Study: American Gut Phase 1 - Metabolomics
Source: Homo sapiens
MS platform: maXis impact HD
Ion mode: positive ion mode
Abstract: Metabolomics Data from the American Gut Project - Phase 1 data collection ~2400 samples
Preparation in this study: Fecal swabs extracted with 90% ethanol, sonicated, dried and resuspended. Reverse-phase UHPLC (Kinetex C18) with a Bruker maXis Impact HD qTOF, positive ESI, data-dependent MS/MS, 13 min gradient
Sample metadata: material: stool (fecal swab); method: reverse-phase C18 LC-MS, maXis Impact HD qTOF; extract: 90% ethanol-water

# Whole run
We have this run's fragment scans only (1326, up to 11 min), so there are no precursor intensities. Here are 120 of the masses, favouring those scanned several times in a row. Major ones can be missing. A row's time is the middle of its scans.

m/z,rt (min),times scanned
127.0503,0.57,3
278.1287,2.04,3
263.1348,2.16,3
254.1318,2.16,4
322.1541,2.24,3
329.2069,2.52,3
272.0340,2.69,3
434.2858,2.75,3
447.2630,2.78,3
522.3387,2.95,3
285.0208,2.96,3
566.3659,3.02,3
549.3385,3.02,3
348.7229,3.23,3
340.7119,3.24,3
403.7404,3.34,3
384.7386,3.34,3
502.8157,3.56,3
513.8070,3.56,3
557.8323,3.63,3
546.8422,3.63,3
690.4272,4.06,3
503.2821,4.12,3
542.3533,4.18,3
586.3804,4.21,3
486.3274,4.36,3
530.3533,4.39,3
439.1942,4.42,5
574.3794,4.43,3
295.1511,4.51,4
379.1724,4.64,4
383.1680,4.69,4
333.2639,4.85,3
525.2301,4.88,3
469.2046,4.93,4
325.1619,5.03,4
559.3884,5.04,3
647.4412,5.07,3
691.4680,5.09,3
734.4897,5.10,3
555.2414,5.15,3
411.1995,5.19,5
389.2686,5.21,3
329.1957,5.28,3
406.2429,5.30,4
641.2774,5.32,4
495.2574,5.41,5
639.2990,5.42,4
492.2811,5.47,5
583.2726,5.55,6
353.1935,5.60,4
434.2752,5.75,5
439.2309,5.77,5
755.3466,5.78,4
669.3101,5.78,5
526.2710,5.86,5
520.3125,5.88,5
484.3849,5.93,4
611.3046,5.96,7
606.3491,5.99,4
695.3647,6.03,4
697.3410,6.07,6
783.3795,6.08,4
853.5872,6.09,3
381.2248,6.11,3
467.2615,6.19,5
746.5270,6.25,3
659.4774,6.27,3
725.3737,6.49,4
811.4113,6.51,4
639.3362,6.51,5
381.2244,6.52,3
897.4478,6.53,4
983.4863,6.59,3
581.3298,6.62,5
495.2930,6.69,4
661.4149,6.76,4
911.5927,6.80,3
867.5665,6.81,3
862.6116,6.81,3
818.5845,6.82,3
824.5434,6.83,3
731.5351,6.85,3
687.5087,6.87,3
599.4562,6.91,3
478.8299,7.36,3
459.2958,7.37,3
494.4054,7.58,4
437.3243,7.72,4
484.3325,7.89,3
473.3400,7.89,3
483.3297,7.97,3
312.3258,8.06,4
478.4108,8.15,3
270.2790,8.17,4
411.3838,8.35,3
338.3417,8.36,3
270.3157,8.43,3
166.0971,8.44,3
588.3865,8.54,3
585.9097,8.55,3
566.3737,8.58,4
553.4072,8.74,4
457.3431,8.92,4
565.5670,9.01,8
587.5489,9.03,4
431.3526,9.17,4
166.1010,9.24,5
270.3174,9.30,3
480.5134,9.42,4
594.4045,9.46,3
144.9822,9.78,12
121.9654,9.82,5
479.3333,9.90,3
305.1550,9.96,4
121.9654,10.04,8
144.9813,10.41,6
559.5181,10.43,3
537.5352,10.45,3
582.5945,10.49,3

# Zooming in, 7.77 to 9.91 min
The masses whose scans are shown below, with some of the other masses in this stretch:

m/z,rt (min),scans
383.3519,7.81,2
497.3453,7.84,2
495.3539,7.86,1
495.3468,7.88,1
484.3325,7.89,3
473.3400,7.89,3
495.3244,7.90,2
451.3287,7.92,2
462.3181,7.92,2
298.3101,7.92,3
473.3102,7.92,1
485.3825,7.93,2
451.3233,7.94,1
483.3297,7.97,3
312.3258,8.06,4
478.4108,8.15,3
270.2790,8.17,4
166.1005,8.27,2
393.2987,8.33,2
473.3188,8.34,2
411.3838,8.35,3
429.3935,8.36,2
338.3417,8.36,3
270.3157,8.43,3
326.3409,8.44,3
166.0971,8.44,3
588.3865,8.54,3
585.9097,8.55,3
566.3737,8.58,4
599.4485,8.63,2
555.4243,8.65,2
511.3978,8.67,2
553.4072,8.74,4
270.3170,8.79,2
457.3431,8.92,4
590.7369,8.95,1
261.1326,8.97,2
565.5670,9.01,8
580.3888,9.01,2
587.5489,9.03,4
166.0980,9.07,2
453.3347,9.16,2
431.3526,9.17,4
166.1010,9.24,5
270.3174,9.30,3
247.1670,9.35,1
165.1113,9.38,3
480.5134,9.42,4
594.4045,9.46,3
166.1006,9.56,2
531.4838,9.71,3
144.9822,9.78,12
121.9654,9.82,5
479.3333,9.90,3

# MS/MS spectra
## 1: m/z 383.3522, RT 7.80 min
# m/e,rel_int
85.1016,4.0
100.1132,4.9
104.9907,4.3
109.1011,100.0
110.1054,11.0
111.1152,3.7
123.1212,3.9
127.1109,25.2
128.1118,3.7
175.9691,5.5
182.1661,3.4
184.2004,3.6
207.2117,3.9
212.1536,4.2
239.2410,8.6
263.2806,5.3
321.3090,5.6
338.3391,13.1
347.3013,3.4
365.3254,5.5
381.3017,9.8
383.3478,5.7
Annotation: Ion formula C24H47O3+; adduct and structure open. A better scan would help confirm this.
Annotated peaks:
85.1016: C6H13+
109.1011: C8H13+
127.1109: C8H15O+
383.3478: precursor

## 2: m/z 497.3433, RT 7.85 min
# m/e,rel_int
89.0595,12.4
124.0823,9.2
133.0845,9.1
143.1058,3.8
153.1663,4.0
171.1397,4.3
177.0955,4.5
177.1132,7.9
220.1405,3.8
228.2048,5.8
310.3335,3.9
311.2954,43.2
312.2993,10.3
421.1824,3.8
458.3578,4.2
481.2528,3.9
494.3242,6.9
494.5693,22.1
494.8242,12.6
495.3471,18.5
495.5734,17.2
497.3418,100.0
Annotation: Tentative composition C26H50NaO7+. Another ion of the same compound would help confirm this.

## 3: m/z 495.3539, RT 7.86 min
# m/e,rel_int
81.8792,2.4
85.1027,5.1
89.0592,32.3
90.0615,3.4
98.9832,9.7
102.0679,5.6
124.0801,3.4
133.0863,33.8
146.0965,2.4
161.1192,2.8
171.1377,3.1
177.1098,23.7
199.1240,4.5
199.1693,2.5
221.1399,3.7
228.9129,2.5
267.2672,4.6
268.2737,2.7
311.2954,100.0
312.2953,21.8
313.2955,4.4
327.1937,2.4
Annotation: Tentative composition C24H52N2O6P+. A better scan would help confirm this.
Annotated peaks:
98.9832: H4O4P+
267.2672: C18H35O+
311.2954: C20H39O2+ (loss of C4H13N2O4P)

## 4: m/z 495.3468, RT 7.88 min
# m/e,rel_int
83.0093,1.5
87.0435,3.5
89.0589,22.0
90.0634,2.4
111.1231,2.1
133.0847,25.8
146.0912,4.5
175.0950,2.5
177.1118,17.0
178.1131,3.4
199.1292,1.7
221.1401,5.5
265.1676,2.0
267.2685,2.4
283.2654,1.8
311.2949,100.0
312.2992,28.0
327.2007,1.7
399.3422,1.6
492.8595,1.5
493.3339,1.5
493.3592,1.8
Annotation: Tentative composition C30H48NaO4+. Another ion of the same compound would help confirm this.
Annotated peaks:
311.2949: C20H39O2+ (loss of C10H9NaO2)

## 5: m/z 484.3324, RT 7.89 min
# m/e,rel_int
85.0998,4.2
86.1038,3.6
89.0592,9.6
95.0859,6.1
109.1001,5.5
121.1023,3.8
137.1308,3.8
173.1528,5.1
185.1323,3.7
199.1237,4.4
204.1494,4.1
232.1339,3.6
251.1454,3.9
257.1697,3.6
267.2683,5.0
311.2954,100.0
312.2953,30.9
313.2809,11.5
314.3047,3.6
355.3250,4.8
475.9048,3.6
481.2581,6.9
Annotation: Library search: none. No confident formula. Low-mass fragments fit 109.1001 C8H13+, 95.0859 C7H11+, 89.0592 C4H9O2+.

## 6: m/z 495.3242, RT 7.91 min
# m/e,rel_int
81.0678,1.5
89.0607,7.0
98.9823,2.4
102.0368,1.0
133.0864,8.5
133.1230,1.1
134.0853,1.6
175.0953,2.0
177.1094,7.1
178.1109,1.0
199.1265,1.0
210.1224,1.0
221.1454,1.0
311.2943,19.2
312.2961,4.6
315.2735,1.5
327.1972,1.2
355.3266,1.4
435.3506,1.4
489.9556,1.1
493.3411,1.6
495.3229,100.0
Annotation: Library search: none. No confident formula. Low-mass fragments fit 133.1230 C7H17O2+, 133.0864 C6H13O3+.

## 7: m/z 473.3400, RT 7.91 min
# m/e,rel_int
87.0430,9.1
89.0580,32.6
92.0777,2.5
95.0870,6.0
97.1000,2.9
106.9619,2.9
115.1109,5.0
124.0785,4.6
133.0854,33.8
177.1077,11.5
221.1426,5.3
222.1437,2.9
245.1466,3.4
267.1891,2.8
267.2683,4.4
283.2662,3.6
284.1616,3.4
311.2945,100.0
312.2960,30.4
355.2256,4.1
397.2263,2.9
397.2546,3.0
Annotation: Tentative composition C31H46NaO2+. A better scan would help confirm this.

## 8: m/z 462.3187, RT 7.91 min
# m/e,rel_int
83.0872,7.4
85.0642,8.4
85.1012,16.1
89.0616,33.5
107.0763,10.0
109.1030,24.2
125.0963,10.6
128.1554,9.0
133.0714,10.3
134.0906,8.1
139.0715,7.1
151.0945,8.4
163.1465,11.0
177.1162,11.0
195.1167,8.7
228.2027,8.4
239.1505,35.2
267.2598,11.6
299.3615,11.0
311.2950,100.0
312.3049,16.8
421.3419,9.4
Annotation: Tentative composition C27H44NO5+. A better scan would help confirm this.
Annotated peaks:
85.0642: C5H9O+
85.1012: C6H13+
125.0963: C8H13O+
195.1167: C15H15+
239.1505: C13H21NO3+•
311.2950: C20H39O2+ (loss of C7H5NO3)

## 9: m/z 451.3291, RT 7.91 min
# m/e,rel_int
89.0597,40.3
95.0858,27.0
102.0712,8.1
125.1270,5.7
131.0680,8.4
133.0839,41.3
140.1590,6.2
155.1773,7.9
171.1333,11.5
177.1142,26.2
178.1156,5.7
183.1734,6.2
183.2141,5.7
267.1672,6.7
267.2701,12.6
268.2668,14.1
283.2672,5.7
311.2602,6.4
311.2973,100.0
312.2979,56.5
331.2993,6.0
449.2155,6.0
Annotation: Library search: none. No confident formula. Low-mass fragments fit 95.0858 C7H11+, 89.0597 C4H9O2+.

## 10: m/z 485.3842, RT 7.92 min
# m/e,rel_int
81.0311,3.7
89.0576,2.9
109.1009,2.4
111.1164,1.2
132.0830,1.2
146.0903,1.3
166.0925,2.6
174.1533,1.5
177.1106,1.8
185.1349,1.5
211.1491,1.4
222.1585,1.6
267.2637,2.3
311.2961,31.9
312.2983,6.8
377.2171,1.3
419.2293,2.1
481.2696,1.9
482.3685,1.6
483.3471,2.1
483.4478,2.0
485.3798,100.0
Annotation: Tentative composition C28H53O6+. A better scan would help confirm this.

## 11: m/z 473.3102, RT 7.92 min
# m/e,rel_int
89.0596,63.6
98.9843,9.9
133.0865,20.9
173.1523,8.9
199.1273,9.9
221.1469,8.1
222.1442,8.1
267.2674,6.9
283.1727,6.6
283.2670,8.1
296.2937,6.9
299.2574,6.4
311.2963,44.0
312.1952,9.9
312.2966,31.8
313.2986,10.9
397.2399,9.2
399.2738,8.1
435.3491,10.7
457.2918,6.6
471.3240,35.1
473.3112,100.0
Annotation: Tentative composition C25H45O8+.

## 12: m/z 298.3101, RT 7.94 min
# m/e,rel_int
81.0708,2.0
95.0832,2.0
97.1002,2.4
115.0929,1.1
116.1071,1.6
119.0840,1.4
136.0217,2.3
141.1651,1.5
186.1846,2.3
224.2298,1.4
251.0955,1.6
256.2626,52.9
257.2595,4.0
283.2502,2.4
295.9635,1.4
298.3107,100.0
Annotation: Tentatively N-ethylheptadecanamide, CCCCCCCCCCCCCCCCC(=O)NCC or a related isomer (C19H39NO, [M+H]+). Class: Fatty Acyls. A better scan would help confirm this.
Annotated peaks:
97.1002: C7H13+
186.1846: C11H24NO+ (loss of C8H16)
256.2626: C16H34NO+ (loss of C3H6)
298.3107: precursor

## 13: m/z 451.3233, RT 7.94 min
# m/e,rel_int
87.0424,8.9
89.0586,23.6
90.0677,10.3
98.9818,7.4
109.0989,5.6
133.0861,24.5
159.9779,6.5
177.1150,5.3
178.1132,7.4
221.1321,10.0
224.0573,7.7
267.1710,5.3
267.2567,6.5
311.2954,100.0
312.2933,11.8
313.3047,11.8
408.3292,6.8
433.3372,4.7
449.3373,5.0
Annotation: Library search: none. No confident formula. Low-mass fragments fit 133.0861 C6H13O3+, 89.0586 C4H9O2+.

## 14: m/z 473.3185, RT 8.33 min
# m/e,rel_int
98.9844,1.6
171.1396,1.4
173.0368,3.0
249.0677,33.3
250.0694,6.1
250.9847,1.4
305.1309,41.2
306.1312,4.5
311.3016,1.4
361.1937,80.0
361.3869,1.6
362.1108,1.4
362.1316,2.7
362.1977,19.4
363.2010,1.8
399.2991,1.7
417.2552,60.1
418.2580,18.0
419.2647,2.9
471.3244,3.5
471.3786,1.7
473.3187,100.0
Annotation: Ion C29H46O3P+, likely [M+H]+ of C29H45O3P; structure open. Class: Benzene and substituted derivatives.
Chance of each structure for C29H45O3P [M+H]+:
CC(C)(C)c1ccc(OP(C)(=O)Oc2ccc(C(C)(C)C)cc2C(C)(C)C)c(C(C)(C)C)c1 (0.25)
bis(2,4-ditert-butylphenyl) methyl phosphite, COP(Oc1ccc(C(C)(C)C)cc1C(C)(C)C)Oc1ccc(C(C)(C)C)cc1C(C)(C)C (0.14)
Cc1cc(C(C)(C)C)c(OP(O)Oc2ccc(C(C)(C)C)cc2C(C)(C)C)c(C(C)(C)C)c1 (0.11)
something else (0.50)
Annotated peaks:
249.0677: C13H14O3P+
305.1309: C17H22O3P+ (loss of C12H24)
361.1937: C21H30O3P+ (loss of C8H16)
417.2552: C25H38O3P+ (loss of C4H8)
473.3187: precursor

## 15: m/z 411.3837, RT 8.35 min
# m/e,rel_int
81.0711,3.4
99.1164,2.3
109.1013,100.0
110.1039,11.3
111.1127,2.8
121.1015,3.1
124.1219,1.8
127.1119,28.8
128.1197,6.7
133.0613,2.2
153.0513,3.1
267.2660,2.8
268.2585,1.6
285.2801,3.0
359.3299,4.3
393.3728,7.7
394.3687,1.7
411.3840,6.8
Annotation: Ion formula C26H51O3+; adduct and structure open. Class: Fatty Acyls.
Annotated peaks:
109.1013: C8H13+
127.1119: C8H15O+
359.3299: C25H43O+
393.3728: C26H49O2+ (loss of H2O)
411.3840: precursor

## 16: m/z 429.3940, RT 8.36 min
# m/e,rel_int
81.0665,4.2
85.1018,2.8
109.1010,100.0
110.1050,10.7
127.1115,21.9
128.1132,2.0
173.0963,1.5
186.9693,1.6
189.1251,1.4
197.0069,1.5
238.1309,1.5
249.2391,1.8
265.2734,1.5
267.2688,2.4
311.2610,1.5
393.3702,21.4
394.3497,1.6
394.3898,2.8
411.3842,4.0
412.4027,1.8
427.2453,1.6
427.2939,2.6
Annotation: Ion C26H53O4+, likely [M+H]+ of C26H52O4; structure open. Class: Fatty Acyls.
Annotated peaks:
109.1010: C8H13+
127.1115: C8H15O+
393.3702: C26H49O2+ (loss of 2 H2O)
411.3842: C26H51O3+ (loss of H2O)

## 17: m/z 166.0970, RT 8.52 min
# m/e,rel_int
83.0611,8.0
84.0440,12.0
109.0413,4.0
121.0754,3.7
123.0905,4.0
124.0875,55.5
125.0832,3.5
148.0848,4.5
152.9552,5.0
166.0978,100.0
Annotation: Ion C8H12N3O+, likely [M+H]+ of C8H11N3O; structure open. Class: Organonitrogen compounds.
Chance of each structure for C8H11N3O [M+H]+:
N-(4,6-dimethylpyrimidin-2-yl)acetamide, CC(=O)Nc1nc(C)cc(C)n1 (0.05)
N-(2,5-dimethylpyrimidin-4-yl)acetamide, CC(=O)Nc1nc(C)ncc1C (in silico) (0.05)
something else (0.90)
Annotated peaks:
83.0611: C4H7N2+ (loss of C4H5NO)
84.0440: C4H6NO+ (loss of C4H6N2)
121.0754: C7H9N2+ (loss of CH3NO)
123.0905: C7H11N2+ (loss of HNCO)
124.0875: C6H10N3+ (loss of C2H2O)
166.0978: precursor

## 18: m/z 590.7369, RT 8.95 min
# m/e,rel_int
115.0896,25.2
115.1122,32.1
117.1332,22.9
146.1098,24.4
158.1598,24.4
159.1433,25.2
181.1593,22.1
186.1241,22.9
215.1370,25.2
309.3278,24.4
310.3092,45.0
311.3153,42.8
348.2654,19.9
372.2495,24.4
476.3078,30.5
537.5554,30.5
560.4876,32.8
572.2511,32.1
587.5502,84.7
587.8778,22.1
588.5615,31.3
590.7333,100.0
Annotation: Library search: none. No confident formula. Low-mass fragments fit 115.1122 C7H15O+.

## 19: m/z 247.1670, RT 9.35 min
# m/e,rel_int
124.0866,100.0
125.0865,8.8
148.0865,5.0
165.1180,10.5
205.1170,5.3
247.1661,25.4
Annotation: Ion formula C12H19N6+; adduct and structure open.
Annotated peaks:
124.0866: C6H10N3+ (loss of C6H9N3)
148.0865: C8H10N3+ (loss of C4H9N3)
247.1661: precursor

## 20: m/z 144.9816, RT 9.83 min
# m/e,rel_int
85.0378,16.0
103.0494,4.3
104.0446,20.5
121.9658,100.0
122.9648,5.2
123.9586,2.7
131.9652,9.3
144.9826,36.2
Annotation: Tentative composition C2H7ClO3P+. A better scan would help confirm this. Some main peaks are unassigned, so the spectrum may be mixed.

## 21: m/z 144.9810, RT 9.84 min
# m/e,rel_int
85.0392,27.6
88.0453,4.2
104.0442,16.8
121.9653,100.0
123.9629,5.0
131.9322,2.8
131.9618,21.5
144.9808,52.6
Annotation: Tentative composition C2H7ClO3P+. A better scan would help confirm this. Some main peaks are unassigned, so the spectrum may be mixed.

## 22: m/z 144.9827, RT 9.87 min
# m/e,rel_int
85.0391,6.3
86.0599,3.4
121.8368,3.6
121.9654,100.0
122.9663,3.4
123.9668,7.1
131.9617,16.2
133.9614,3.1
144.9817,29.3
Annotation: Reads as inorganic or metal-containing ion.

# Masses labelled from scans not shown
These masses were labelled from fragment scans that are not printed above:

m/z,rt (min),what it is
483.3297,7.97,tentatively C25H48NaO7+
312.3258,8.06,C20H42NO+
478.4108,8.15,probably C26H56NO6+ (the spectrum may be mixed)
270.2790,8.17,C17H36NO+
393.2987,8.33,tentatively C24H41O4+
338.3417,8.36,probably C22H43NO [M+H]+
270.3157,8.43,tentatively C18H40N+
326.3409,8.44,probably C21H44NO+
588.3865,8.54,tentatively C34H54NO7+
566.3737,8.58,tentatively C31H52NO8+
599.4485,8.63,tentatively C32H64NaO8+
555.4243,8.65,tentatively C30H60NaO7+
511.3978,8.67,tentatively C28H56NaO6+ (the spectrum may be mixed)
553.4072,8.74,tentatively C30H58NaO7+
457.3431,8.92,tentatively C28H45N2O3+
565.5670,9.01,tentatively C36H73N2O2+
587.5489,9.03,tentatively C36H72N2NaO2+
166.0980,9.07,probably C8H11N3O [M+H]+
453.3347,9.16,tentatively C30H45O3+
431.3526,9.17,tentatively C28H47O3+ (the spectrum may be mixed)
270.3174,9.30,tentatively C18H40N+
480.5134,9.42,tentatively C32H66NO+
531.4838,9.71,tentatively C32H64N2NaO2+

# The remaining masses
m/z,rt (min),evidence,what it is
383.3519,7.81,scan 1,probably C24H47O3+
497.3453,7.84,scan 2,tentatively C26H50NaO7+
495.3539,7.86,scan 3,tentatively C24H52N2O6P+
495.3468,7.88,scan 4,tentatively C30H48NaO4+
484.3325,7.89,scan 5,not assigned
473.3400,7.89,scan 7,tentatively C31H46NaO2+
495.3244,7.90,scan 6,not assigned
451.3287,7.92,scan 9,not assigned
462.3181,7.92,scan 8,tentatively C27H44NO5+
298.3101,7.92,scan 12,"tentatively N-ethylheptadecanamide or an isomer, C19H39NO [M+H]+, usually a lab contaminant"
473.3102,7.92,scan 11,tentatively C25H45O8+
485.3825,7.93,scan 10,tentatively C28H53O6+
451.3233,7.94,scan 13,not assigned
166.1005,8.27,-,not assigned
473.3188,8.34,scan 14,probably C29H45O3P [M+H]+
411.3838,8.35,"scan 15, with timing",probably [M+H-H2O]+ of the molecule that gives 429.3935 (C26H52O4)
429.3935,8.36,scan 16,probably C26H52O4 [M+H]+
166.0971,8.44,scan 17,probably C8H11N3O [M+H]+
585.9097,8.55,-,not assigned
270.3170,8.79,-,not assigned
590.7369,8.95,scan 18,not assigned
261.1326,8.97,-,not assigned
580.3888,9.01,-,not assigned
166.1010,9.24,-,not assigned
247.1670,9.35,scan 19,C12H19N6+
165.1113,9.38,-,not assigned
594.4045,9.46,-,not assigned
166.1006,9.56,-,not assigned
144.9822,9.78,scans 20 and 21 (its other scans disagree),tentatively C2H7ClO3P+ (the spectrum may be mixed)
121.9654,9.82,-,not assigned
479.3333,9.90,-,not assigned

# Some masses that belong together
- At 8.36 min, 2 masses probably come from one molecule, C26H52O4: 429.3935 [M+H]+ and 411.3838 [M+H-H2O]+.